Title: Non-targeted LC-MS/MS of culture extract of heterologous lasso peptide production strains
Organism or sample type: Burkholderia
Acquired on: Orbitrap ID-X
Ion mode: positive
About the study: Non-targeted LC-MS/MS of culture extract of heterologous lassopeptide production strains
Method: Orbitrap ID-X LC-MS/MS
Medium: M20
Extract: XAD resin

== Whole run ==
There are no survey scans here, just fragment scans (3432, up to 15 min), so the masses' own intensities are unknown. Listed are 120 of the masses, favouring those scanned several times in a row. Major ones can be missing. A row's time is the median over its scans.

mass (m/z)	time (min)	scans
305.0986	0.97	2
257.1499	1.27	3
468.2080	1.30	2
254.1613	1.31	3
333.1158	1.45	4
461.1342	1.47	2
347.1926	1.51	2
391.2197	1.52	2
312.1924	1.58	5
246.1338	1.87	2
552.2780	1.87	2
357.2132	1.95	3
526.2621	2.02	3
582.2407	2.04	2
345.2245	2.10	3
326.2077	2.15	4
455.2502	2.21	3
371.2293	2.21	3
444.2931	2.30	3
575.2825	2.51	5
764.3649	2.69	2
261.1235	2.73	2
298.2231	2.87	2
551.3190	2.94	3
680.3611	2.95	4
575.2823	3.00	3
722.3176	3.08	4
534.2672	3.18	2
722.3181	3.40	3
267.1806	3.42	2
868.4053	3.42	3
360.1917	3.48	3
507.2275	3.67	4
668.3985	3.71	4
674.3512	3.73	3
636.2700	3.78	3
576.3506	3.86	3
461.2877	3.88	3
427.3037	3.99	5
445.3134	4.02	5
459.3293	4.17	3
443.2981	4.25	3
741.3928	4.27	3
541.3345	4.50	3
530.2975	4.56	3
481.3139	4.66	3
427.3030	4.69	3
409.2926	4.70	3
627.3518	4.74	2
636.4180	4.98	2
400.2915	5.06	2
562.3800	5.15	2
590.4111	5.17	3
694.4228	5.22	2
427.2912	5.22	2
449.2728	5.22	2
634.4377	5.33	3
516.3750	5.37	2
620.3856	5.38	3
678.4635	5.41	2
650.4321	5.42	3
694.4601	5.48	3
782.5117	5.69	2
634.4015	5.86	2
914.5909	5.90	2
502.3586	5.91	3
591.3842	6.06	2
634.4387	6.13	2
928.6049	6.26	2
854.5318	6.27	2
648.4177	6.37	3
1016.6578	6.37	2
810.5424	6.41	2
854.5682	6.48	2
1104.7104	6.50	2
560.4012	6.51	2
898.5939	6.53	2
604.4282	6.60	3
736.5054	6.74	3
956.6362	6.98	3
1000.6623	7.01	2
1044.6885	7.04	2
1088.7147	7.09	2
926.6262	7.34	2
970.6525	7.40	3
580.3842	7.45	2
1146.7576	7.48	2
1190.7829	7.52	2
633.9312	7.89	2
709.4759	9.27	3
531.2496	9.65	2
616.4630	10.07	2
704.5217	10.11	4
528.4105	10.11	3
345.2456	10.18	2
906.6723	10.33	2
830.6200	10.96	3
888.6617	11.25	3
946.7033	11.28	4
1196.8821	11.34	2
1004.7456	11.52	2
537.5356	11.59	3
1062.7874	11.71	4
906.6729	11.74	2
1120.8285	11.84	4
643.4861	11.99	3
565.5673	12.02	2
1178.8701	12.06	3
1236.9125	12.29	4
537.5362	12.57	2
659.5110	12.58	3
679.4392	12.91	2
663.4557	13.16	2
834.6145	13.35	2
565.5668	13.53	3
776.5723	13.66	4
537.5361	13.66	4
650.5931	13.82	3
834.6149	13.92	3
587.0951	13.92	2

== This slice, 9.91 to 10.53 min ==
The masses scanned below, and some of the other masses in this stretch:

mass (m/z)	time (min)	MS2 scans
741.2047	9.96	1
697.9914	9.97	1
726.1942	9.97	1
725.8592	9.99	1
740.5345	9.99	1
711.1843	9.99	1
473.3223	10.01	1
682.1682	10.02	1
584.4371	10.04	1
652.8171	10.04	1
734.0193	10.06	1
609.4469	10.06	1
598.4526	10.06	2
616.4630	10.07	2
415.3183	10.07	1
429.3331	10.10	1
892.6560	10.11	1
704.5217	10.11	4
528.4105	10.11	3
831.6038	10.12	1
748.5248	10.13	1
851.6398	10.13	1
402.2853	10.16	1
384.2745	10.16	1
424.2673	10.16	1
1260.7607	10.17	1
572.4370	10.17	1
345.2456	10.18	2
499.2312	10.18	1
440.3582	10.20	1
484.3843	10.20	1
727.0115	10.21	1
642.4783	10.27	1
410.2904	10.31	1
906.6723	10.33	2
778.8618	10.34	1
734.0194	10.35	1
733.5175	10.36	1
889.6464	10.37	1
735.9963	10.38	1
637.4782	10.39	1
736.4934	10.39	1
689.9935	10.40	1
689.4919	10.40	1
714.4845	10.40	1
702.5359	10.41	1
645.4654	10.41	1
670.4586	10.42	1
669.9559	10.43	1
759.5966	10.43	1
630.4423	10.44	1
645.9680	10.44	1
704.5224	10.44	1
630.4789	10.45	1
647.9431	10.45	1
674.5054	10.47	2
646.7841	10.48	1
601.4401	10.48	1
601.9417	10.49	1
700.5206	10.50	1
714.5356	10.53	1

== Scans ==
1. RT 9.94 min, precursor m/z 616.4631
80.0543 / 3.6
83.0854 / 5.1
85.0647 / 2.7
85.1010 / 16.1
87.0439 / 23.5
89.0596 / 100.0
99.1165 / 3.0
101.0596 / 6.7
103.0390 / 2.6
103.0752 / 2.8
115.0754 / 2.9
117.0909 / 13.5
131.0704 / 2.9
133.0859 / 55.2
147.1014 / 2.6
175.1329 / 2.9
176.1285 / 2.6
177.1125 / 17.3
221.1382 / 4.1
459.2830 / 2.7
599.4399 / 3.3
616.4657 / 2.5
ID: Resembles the [M+NH4]+ spectrum of Polidocanol (CCCCCCCCCCCCOCCOCCOCCOCCOCCOCCOCCOCCOCCO, m/z 600.4681); the precursor differs by +O. Likely C30H62O11, observed as [M+NH4]+. The formula is firmer than the structure.
Assigned peaks:
- 616.4657: C30H66NO11+ precursor
- 221.1382: C10H21O5+
- 177.1125: C8H17O4+
- 131.0704: C6H11O3+
- 117.0909: C6H13O2+
- 103.0390: C4H7O3+
- 99.1165: C7H15+
- 89.0596: C4H9O2+
- 87.0439: C4H7O2+
- 85.1010: C6H13+
- 85.0647: C5H9O+
- 83.0854: C6H11+

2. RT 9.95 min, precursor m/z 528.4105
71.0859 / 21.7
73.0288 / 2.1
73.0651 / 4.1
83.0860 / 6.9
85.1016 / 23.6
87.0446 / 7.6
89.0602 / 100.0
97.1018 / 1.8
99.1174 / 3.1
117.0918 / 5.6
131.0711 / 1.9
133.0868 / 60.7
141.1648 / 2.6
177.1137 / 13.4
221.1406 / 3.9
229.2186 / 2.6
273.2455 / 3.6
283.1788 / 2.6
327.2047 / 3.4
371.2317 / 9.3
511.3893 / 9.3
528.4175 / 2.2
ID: Likely CCCCCCCCCCOCCOCCOCCOCCOCCOCCOCCOCCO or a close isomer (C26H54O9, [M+NH4]+). (p = 0.71).
Assigned peaks:
- 117.0918: C6H13O2+
- 89.0602: C4H9O2+
- 87.0446: C4H7O2+
- 85.1016: C6H13+
- 83.0860: C6H11+
- 73.0651: C4H9O+
- 71.0859: C5H11+

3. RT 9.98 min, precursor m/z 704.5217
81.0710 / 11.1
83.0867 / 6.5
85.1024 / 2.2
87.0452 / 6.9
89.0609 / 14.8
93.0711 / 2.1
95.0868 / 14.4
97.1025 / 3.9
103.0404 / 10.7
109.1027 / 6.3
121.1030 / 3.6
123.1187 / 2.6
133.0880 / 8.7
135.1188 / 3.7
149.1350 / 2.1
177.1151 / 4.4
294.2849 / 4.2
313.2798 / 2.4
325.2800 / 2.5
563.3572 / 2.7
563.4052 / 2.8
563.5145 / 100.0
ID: Composition C38H75NO8P+; not identified further. (p = 0.91). Likely class: Glycerophospholipids.
Assigned peaks:
- 563.5145: C33H72O4P+ loss of C5H3NO4

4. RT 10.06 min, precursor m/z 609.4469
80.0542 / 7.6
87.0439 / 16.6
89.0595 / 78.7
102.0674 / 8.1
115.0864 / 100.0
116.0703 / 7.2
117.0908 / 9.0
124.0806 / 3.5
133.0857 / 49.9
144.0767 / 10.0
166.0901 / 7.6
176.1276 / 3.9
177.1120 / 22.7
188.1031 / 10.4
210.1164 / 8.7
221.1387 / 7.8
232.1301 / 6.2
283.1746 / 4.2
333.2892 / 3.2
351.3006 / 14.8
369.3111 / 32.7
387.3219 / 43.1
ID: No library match. No confident formula. Small ions: 144.0767 C5H10N3O2+, 116.0703 C5H10NO2+, 115.0864 C5H11N2O+, 89.0595 C4H9O2+, 87.0439 C4H7O2+.

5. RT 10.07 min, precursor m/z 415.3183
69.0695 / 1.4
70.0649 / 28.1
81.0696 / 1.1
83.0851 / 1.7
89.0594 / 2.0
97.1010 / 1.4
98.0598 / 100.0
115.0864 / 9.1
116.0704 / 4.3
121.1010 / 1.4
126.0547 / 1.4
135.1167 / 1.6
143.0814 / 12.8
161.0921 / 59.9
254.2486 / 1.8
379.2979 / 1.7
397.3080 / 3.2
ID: Level 3: related to the [M+H]+ ion of 3-hydroxyhexadecanoyl L-2-aminoadipic acid, CCCCCCCCCCCCCC(O)CC(=O)NC(CCCC(=O)O)C(=O)O, with +HN -O (-0.9840 Da). So [M+H]+ of C22H42N2O5. The link is tentative.
Assigned peaks:
- 254.2486: C16H32NO+ loss of C6H11NO4
- 161.0921: C6H13N2O3+
- 143.0814: C6H11N2O2+
- 135.1167: C10H15+
- 121.1010: C9H13+
- 116.0704: C5H10NO2+
- 115.0864: C5H11N2O+
- 98.0598: C5H8NO+
- 97.1010: C7H13+
- 83.0851: C6H11+
- 81.0696: C6H9+
- 70.0649: C4H8N+
- 69.0695: C5H9+

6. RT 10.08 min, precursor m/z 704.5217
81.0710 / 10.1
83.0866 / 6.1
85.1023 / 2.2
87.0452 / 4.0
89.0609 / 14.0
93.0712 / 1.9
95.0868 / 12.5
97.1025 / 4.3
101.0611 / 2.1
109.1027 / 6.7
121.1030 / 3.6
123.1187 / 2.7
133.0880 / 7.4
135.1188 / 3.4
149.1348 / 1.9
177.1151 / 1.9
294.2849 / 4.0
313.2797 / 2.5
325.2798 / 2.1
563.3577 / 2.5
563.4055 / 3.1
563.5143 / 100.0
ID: Composition C38H75NO8P+; not identified further. (p = 0.91). Likely class: Glycerophospholipids.
Assigned peaks:
- 563.5143: C33H72O4P+ loss of C5H3NO4

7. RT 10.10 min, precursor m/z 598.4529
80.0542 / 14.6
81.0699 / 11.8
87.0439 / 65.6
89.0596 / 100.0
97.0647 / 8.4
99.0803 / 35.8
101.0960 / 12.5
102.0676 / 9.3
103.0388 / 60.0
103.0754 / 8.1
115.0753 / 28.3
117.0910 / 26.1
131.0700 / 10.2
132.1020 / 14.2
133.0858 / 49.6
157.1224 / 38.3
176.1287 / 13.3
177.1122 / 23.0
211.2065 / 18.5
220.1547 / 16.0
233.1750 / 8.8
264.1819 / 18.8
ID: Best ion formula, uncertain: C30H64NO10+. (p = 0.54).
Assigned peaks:
- 233.1750: C12H25O4+
- 220.1547: C10H22NO4+
- 211.2065: C14H27O+
- 177.1122: C8H17O4+
- 176.1287: C8H18NO3+
- 157.1224: C9H17O2+
- 131.0700: C6H11O3+
- 117.0910: C6H13O2+
- 115.0753: C6H11O2+
- 103.0754: C5H11O2+
- 103.0388: C4H7O3+
- 101.0960: C6H13O+
- 99.0803: C6H11O+
- 97.0647: C6H9O+
- 89.0596: C4H9O2+
- 87.0439: C4H7O2+
- 81.0699: C6H9+
Possible structures for C30H60O10 [M+NH4]+ (probability):
- 0.12 C=CCOCC(C)OCC(C)OCC(C)OCC(C)OCC(C)OCC(C)OCC(C)OCC(C)OCC(C)O (in silico)
- 0.88 none of these

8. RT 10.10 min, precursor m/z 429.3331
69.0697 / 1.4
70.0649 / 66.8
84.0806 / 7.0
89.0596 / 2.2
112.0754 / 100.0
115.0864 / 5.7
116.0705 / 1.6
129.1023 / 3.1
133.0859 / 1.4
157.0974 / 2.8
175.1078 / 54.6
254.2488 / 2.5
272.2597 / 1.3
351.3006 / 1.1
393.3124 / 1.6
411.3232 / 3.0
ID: Likely formula C23H44N2O5 ([M+H]+, ion C23H45N2O5+). (p = 0.99).
Assigned peaks:
- 175.1078: C7H15N2O3+
- 115.0864: C5H11N2O+
- 112.0754: C6H10NO+
- 84.0806: C5H10N+
- 70.0649: C4H8N+
Possible structures for C23H44N2O5 [M+H]+ (probability):
- 0.10 CCCCCCCCCCCCCC(O)CC(=O)NC(CCCNC(C)=O)C(=O)O (in silico)
- 0.05 CCCCCCCCCCCCCC(O)CC(=O)NCCCC(NC(C)=O)C(=O)O (in silico)
- 0.85 none of these

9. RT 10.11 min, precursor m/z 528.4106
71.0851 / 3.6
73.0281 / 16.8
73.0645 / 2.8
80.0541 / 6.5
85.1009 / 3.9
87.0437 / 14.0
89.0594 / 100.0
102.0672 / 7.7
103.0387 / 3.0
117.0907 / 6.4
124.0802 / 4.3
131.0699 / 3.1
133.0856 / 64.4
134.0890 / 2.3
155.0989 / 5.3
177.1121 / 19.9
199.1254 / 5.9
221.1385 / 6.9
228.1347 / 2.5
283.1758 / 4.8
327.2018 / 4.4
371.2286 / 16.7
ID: Likely formula C26H54O9 ([M+NH4]+, ion C26H58NO9+). (p = 0.94).
Assigned peaks:
- 371.2286: C16H35O9+ loss of C10H23N
- 327.2018: C14H31O8+
- 283.1758: C12H27O7+
- 221.1385: C10H21O5+
- 177.1121: C8H17O4+
- 117.0907: C6H13O2+
- 89.0594: C4H9O2+
- 87.0437: C4H7O2+
- 73.0281: C3H5O2+
Possible structures for C26H54O9 [M+NH4]+ (probability):
- 0.12 CCCCCCCCCCOCCOCCOCCOCCOCCOCCOCCOCCO
- 0.07 CCCCCCC(CCC)OCCOCCOCCOCCOCCOCCOCCOCCO
- 0.04 CCCCCCCCC(C)OCCOCCOCCOCCOCCOCCOCCOCCO (in silico)
- 0.77 none of these

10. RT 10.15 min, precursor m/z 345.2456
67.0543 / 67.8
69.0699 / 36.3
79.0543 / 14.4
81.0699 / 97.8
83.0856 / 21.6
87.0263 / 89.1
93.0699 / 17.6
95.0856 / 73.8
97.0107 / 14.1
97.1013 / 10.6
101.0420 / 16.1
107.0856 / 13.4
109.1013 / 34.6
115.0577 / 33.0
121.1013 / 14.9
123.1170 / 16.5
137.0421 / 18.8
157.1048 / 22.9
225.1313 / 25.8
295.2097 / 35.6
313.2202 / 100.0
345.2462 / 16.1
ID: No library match. Tentative formulas, best first: C19H37O3S+, score 0.31. Small ions: 123.1170 C9H15+, 121.1013 C9H13+, 109.1013 C8H13+, 107.0856 C8H11+, 97.1013 C7H13+, 95.0856 C7H11+, 93.0699 C7H9+, 83.0856 C6H11+, 81.0699 C6H9+, 79.0543 C6H7+, 69.0699 C5H9+, 67.0543 C5H7+.

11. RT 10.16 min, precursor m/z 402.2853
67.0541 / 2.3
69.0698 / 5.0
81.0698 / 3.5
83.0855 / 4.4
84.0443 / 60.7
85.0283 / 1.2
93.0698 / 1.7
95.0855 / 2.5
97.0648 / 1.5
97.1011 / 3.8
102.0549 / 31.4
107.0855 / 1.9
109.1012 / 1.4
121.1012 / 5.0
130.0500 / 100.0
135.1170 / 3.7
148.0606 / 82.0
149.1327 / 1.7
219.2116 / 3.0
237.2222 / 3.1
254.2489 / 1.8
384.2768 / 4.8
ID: Likely formula C21H39NO6 ([M+H]+, ion C21H40NO6+). (p = 1.00).
Assigned peaks:
- 148.0606: C5H10NO4+
- 130.0500: C5H8NO3+
- 121.1012: C9H13+
- 102.0549: C4H8NO2+
- 84.0443: C4H6NO+
- 83.0855: C6H11+
- 69.0698: C5H9+
Possible structures for C21H39NO6 [M+H]+ (probability):
- 0.11 3-hydroxyhexadecanoyl glutamic acid, CCCCCCCCCCCCCC(O)CC(=O)NC(CCC(=O)O)C(=O)O (in silico)
- 0.09 2-(16-hydroxyhexadecanoylamino)pentanedioic acid, O=C(O)CCC(NC(=O)CCCCCCCCCCCCCCCO)C(=O)O
- 0.80 none of these

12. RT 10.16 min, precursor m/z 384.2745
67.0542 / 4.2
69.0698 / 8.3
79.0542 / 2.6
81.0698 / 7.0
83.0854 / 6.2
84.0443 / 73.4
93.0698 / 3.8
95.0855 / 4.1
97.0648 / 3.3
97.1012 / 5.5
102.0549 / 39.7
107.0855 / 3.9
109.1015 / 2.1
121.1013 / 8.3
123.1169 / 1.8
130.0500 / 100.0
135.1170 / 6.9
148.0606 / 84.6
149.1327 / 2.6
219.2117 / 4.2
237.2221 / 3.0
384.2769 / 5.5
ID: Comes out with scan 11, and the two masses fit one molecule, C21H39NO6, as [M+H]+ there and [M+H-H2O]+ here. Without that clue: C21H37NO5, seen as [M+H]+: FA 16:1 amide of glutamic acid.
Assigned peaks:
- 384.2769: C21H38NO5+ precursor
- 237.2221: C16H29O+ loss of C5H9NO4
- 149.1327: C11H17+
- 148.0606: C5H10NO4+
- 135.1170: C10H15+
- 130.0500: C5H8NO3+
- 123.1169: C9H15+
- 121.1013: C9H13+
- 109.1015: C8H13+
- 107.0855: C8H11+
- 102.0549: C4H8NO2+
- 97.1012: C7H13+
- 97.0648: C6H9O+
- 95.0855: C7H11+
- 93.0698: C7H9+
- 84.0443: C4H6NO+
- 83.0854: C6H11+
- 81.0698: C6H9+
- 79.0542: C6H7+

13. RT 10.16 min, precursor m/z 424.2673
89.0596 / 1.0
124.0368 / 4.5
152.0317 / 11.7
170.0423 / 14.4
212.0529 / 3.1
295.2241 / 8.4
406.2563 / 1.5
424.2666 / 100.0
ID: Elutes with scan 11, and together they fit one molecule, C21H39NO6, as [M+H]+ there and [M+Na]+ here. The ion is then C21H39NNaO6+.
Assigned peaks:
- 424.2666: C21H39NNaO6+ precursor
- 406.2563: C21H37NNaO5+ loss of H2O
- 295.2241: C16H32NaO3+ loss of C5H7NO3
- 212.0529: C7H11NNaO5+
- 170.0423: C5H9NNaO4+
- 152.0317: C5H7NNaO3+
- 124.0368: C4H7NNaO2+

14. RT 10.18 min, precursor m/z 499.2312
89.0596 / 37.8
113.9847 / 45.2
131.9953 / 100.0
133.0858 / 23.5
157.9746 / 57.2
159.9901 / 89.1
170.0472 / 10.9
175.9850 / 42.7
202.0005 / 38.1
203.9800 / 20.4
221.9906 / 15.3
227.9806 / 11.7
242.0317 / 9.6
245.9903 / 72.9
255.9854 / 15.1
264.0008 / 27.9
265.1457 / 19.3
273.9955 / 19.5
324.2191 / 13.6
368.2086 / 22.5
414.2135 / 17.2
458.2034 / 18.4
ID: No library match. No confident formula. Small ions: 89.0596 C4H9O2+.

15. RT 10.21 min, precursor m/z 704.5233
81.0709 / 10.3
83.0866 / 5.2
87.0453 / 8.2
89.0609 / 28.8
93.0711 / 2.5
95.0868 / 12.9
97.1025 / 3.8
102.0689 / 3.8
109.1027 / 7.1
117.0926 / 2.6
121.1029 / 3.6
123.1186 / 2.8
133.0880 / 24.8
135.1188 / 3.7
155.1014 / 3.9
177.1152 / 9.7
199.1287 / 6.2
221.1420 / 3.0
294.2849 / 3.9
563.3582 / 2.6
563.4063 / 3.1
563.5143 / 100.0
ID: Likely formula C38H74NO8P ([M+H]+, ion C38H75NO8P+). (p = 0.81).
Assigned peaks:
- 563.5143: C33H72O4P+ loss of C5H3NO4
Possible structures for C38H74NO8P [M+H]+ (probability):
- 0.11 CCCCCCCCCCCCCCCC(=O)OCC(COP(=O)(O)OCCN)OC(=O)CCCCCCCC1CC1CCCCCC
- 0.05 CCCCCCCCCCCCCCCC(=O)OC(COC(=O)CCCCCCCC1CC1CCCCCC)COP(=O)(O)OCCN
- 0.84 none of these

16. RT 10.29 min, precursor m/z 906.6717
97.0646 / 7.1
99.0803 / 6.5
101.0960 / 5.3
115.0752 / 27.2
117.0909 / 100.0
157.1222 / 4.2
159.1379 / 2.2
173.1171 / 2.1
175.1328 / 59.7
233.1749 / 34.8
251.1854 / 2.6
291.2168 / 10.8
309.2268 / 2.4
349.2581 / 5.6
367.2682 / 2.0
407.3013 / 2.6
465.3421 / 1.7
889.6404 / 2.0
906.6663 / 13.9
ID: [M+NH4]+ of C45H92O16; a weak lead is CC(O)COC(C)COC(C)COC(C)COC(C)COC(C)COC(C)COC(C)COC(C)COC(C)COC(C)COC(C)COC(C)COC(C)COC(C)CO or something close to it. (p = 0.52).
Assigned peaks:
- 906.6663: C45H96NO16+ precursor
- 349.2581: C18H37O6+
- 291.2168: C15H31O5+
- 233.1749: C12H25O4+
- 175.1328: C9H19O3+
- 157.1222: C9H17O2+
- 117.0909: C6H13O2+
- 115.0752: C6H11O2+
- 101.0960: C6H13O+
- 99.0803: C6H11O+
- 97.0646: C6H9O+
Possible structures for C45H92O16 [M+NH4]+ (probability):
- 0.45 CC(O)COC(C)COC(C)COC(C)COC(C)COC(C)COC(C)COC(C)COC(C)COC(C)COC(C)COC(C)COC(C)COC(C)COC(C)CO
- 0.55 none of these

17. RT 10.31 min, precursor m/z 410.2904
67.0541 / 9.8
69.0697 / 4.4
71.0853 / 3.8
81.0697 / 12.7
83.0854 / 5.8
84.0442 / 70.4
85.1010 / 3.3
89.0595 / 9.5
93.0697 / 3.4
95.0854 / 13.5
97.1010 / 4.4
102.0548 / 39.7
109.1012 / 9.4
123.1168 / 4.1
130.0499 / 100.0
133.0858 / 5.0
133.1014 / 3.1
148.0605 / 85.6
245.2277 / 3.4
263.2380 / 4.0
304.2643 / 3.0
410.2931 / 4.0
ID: Likely formula C23H39NO5 ([M+H]+, ion C23H40NO5+). (p = 0.97).
Assigned peaks:
- 410.2931: C23H40NO5+ precursor
- 263.2380: C18H31O+ loss of C5H9NO4
- 148.0605: C5H10NO4+
- 130.0499: C5H8NO3+
- 123.1168: C9H15+
- 109.1012: C8H13+
- 102.0548: C4H8NO2+
- 97.1010: C7H13+
- 95.0854: C7H11+
- 84.0442: C4H6NO+
- 83.0854: C6H11+
- 81.0697: C6H9+
- 69.0697: C5H9+
- 67.0541: C5H7+

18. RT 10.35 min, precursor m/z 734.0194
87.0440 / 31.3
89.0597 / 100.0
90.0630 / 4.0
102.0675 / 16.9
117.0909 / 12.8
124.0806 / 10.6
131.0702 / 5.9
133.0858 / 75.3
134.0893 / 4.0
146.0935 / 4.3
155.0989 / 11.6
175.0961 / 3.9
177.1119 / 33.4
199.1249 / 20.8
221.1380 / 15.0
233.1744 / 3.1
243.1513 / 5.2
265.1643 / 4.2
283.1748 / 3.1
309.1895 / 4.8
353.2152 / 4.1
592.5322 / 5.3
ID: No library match. No confident formula. Small ions: 131.0702 C6H11O3+, 117.0909 C6H13O2+, 89.0597 C4H9O2+, 87.0440 C4H7O2+.

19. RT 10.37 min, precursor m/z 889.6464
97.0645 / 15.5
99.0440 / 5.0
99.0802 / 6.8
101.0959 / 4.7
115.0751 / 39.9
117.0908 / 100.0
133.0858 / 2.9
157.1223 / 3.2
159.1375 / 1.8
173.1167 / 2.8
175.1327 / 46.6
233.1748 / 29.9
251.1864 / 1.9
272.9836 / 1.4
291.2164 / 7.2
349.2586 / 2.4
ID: Appears at about the same time as scan 16, and together they fit one molecule, C45H92O16, as [M+NH4]+ there and [M+H]+ here. Likely CC(O)COC(C)COC(C)COC(C)COC(C)COC(C)COC(C)COC(C)COC(C)COC(C)COC(C)COC(C)COC(C)COC(C)COC(C)CO (C45H92O16, [M+H]+). (p = 0.74).
Assigned peaks:
- 291.2164: C15H31O5+
- 233.1748: C12H25O4+
- 175.1327: C9H19O3+
- 117.0908: C6H13O2+
- 115.0751: C6H11O2+
- 101.0959: C6H13O+
- 99.0802: C6H11O+
- 99.0440: C5H7O2+
- 97.0645: C6H9O+
Possible structures for C45H92O16 [M+H]+ (probability):
- 0.74 CC(O)COC(C)COC(C)COC(C)COC(C)COC(C)COC(C)COC(C)COC(C)COC(C)COC(C)COC(C)COC(C)COC(C)COC(C)CO
- 0.26 none of these

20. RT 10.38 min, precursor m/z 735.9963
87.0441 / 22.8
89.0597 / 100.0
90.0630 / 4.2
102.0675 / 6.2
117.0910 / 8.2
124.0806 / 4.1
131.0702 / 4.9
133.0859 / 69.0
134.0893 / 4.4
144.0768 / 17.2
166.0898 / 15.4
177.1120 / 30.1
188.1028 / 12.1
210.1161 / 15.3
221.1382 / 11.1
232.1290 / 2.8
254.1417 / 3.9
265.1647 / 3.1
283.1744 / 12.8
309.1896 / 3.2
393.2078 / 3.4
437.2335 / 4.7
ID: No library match. No confident formula. Small ions: 144.0768 C5H10N3O2+, 117.0910 C6H13O2+, 89.0597 C4H9O2+, 87.0441 C4H7O2+.

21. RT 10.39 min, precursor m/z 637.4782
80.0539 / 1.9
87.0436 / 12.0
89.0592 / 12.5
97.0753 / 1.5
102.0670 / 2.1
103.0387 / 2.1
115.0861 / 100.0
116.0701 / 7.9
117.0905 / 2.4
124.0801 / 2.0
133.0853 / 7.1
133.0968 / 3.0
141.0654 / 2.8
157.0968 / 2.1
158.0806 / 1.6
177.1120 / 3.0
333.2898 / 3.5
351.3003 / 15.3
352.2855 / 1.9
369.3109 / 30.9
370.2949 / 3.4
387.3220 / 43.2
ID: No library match. Tentative formulas, best first: C36H65N2O7+, score 0.41. Small ions: 116.0701 C5H10NO2+, 115.0861 C5H11N2O+, 89.0592 C4H9O2+, 87.0436 C4H7O2+.

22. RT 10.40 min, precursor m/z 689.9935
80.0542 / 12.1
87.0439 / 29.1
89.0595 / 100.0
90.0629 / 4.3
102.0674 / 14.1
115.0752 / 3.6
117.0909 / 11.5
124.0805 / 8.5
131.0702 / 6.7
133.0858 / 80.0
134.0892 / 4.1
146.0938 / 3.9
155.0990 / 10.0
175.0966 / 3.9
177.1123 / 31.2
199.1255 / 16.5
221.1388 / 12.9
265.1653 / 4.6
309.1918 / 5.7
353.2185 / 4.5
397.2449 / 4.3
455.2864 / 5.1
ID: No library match. No confident formula. Small ions: 131.0702 C6H11O3+, 117.0909 C6H13O2+, 89.0595 C4H9O2+, 87.0439 C4H7O2+.

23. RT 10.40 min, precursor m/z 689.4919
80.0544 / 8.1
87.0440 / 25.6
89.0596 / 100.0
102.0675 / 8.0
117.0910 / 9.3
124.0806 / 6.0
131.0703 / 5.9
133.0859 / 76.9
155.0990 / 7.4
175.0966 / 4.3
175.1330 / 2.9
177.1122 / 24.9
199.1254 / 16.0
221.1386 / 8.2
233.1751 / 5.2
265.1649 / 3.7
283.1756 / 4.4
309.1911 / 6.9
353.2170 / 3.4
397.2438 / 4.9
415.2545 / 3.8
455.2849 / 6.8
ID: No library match. No confident formula. Small ions: 131.0703 C6H11O3+, 117.0910 C6H13O2+, 89.0596 C4H9O2+, 87.0440 C4H7O2+.

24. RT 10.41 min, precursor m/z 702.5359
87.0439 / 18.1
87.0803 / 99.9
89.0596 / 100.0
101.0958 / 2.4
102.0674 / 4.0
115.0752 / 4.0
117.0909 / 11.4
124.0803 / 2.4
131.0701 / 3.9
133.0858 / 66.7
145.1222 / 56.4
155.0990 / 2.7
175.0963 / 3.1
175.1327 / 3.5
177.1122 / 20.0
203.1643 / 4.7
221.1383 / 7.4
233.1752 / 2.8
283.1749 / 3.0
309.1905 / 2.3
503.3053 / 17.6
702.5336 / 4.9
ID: Best ion formula, uncertain: C35H76NO12+. A better scan would help confirm this. (p = 0.71).
Assigned peaks:
- 702.5336: C35H76NO12+ precursor
- 503.3053: C22H47O12+ loss of C13H29N
- 221.1383: C10H21O5+
- 203.1643: C11H23O3+
- 177.1122: C8H17O4+
- 145.1222: C8H17O2+
- 117.0909: C6H13O2+
- 89.0596: C4H9O2+
- 87.0803: C5H11O+
- 87.0439: C4H7O2+
Possible structures for C35H72O12 [M+NH4]+ (probability):
- 0.24 CCCCCCCCCCCCCOCCOCCOCCOCCOCCOCCOCCOCCOCCOCCOCCO
- 0.08 CCCCCCCOCCOCCOCCOCCOCCOCCOCCOCCOCCOCCOCCOCCCCCC
- 0.03 CCCCCCCCOCCOCCOCCOCCOCCOCCOCCOCCOCCOCCOCCOCCCCC
- 0.65 none of these

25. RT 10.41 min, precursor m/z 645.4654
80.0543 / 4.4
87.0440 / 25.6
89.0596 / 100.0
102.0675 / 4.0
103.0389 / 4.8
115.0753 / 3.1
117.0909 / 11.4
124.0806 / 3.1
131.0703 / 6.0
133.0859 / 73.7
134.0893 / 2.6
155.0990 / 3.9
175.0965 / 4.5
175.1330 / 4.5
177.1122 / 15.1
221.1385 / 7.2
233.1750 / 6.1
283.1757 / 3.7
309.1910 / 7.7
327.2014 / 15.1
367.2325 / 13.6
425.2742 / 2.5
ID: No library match. No confident formula. Small ions: 131.0703 C6H11O3+, 117.0909 C6H13O2+, 89.0596 C4H9O2+, 87.0440 C4H7O2+.

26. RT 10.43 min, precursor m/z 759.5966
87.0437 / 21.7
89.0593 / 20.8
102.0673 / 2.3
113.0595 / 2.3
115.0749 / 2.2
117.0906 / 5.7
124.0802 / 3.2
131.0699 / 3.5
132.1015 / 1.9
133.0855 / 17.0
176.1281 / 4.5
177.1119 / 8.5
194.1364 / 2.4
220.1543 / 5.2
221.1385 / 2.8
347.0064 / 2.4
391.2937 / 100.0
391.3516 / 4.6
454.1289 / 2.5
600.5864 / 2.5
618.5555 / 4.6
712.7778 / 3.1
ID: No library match. No confident formula. Small ions: 89.0593 C4H9O2+, 87.0437 C4H7O2+.

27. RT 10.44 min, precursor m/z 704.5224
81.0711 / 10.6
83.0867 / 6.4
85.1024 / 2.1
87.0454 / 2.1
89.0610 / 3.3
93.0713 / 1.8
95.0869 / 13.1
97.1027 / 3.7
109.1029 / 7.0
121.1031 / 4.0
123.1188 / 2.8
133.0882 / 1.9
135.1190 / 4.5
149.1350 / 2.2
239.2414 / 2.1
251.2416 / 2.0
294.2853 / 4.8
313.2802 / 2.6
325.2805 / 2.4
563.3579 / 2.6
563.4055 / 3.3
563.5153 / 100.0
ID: Composition C38H75NO8P+; not identified further. (p = 0.91).
Assigned peaks:
- 563.5153: C33H72O4P+ loss of C5H3NO4

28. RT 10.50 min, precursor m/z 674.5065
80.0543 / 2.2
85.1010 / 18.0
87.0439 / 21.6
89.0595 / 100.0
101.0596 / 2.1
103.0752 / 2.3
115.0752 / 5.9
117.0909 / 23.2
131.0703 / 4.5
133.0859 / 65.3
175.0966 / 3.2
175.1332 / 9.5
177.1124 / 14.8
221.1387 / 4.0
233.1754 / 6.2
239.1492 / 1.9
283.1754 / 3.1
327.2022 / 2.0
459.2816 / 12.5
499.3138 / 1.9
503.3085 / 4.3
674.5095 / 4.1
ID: [M+NH4]+ of C33H68O12; a weak lead is CCCCCCCCCCCOCCOCCOCCOCCOCCOCCOCCOCCOCCOCCOCCO or something close to it. (p = 0.59).
Assigned peaks:
- 674.5095: C33H72NO12+ precursor
- 459.2816: C20H43O11+
- 233.1754: C12H25O4+
- 221.1387: C10H21O5+
- 177.1124: C8H17O4+
- 175.1332: C9H19O3+
- 131.0703: C6H11O3+
- 117.0909: C6H13O2+
- 115.0752: C6H11O2+
- 89.0595: C4H9O2+
- 87.0439: C4H7O2+
- 85.1010: C6H13+

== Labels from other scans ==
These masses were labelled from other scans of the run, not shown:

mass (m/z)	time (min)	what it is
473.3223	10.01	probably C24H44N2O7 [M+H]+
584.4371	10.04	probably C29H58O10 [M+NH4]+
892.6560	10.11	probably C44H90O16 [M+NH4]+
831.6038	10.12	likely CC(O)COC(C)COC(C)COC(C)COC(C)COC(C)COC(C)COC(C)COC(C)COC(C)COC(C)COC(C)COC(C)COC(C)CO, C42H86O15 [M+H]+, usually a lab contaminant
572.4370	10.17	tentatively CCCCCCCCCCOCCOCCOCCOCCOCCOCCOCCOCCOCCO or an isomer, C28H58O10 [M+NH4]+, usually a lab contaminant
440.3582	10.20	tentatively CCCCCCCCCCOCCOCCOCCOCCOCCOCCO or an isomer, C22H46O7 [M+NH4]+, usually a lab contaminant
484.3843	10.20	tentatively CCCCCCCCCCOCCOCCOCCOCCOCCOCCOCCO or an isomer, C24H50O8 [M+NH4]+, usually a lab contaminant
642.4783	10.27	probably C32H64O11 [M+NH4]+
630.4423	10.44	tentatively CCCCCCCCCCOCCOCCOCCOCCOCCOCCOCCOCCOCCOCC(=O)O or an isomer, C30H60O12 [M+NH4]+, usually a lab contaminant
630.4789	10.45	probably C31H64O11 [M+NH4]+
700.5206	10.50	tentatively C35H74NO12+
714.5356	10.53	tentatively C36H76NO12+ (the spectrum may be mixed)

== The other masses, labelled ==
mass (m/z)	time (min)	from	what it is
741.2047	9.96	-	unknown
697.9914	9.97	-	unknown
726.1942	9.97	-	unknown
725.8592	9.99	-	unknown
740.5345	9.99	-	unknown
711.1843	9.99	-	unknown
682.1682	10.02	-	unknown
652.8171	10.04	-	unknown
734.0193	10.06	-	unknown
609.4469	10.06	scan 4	unknown
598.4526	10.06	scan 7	tentatively C30H64NO10+
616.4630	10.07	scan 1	probably C30H62O11 [M+NH4]+
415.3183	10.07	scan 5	probably C22H42N2O5 [M+H]+
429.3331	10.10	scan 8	probably C23H44N2O5 [M+H]+
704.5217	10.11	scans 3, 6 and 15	probably C38H74NO8P [M+H]+
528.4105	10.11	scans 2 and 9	likely CCCCCCCCCCOCCOCCOCCOCCOCCOCCOCCOCCO or an isomer, C26H54O9 [M+NH4]+, usually a lab contaminant
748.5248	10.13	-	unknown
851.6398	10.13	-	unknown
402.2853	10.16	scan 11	probably C21H39NO6 [M+H]+
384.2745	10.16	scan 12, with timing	putatively FA 16:1 amide of glutamic acid, C21H37NO5 [M+H]+, though it may just be [M+H-H2O]+ of the molecule that gives 402.2853 (C21H39NO6)
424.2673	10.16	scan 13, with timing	probably [M+Na]+ of the molecule that gives 402.2853 (C21H39NO6)
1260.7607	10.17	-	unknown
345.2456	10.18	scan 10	unknown
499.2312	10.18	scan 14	unknown
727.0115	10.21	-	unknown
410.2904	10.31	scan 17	probably C23H39NO5 [M+H]+
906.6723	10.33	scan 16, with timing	probably [M+NH4]+ of the molecule that gives 889.6464 (C45H92O16), usually a lab contaminant
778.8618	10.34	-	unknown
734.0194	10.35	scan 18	unknown
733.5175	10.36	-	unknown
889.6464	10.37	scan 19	likely CC(O)COC(C)COC(C)COC(C)COC(C)COC(C)COC(C)COC(C)COC(C)COC(C)COC(C)COC(C)COC(C)COC(C)COC(C)CO, C45H92O16 [M+H]+, usually a lab contaminant
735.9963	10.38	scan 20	unknown
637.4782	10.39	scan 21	unknown
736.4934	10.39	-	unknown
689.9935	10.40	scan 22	unknown
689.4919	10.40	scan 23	unknown
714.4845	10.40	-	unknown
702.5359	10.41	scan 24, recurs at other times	tentatively C35H76NO12+ (perhaps background, or a peak's tail)
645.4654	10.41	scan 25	unknown
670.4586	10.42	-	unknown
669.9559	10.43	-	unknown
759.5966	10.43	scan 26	unknown
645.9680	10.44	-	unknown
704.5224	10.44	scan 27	C38H75NO8P+
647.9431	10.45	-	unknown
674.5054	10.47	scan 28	tentatively CCCCCCCCCCCOCCOCCOCCOCCOCCOCCOCCOCCOCCOCCOCCO or an isomer, C33H68O12 [M+NH4]+, usually a lab contaminant
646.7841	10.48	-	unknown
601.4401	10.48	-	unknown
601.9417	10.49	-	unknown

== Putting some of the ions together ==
- At 10.16 min, 2 masses probably come from one molecule, C21H39NO6: 402.2853 [M+H]+ and 424.2673 [M+Na]+.
- At 10.37 min, 2 masses probably come from one molecule, likely CC(O)COC(C)COC(C)COC(C)COC(C)COC(C)COC(C)COC(C)COC(C)COC(C)COC(C)COC(C)COC(C)COC(C)COC(C)CO (C45H92O16), usually a lab contaminant: 889.6464 [M+H]+ and 906.6723 [M+NH4]+.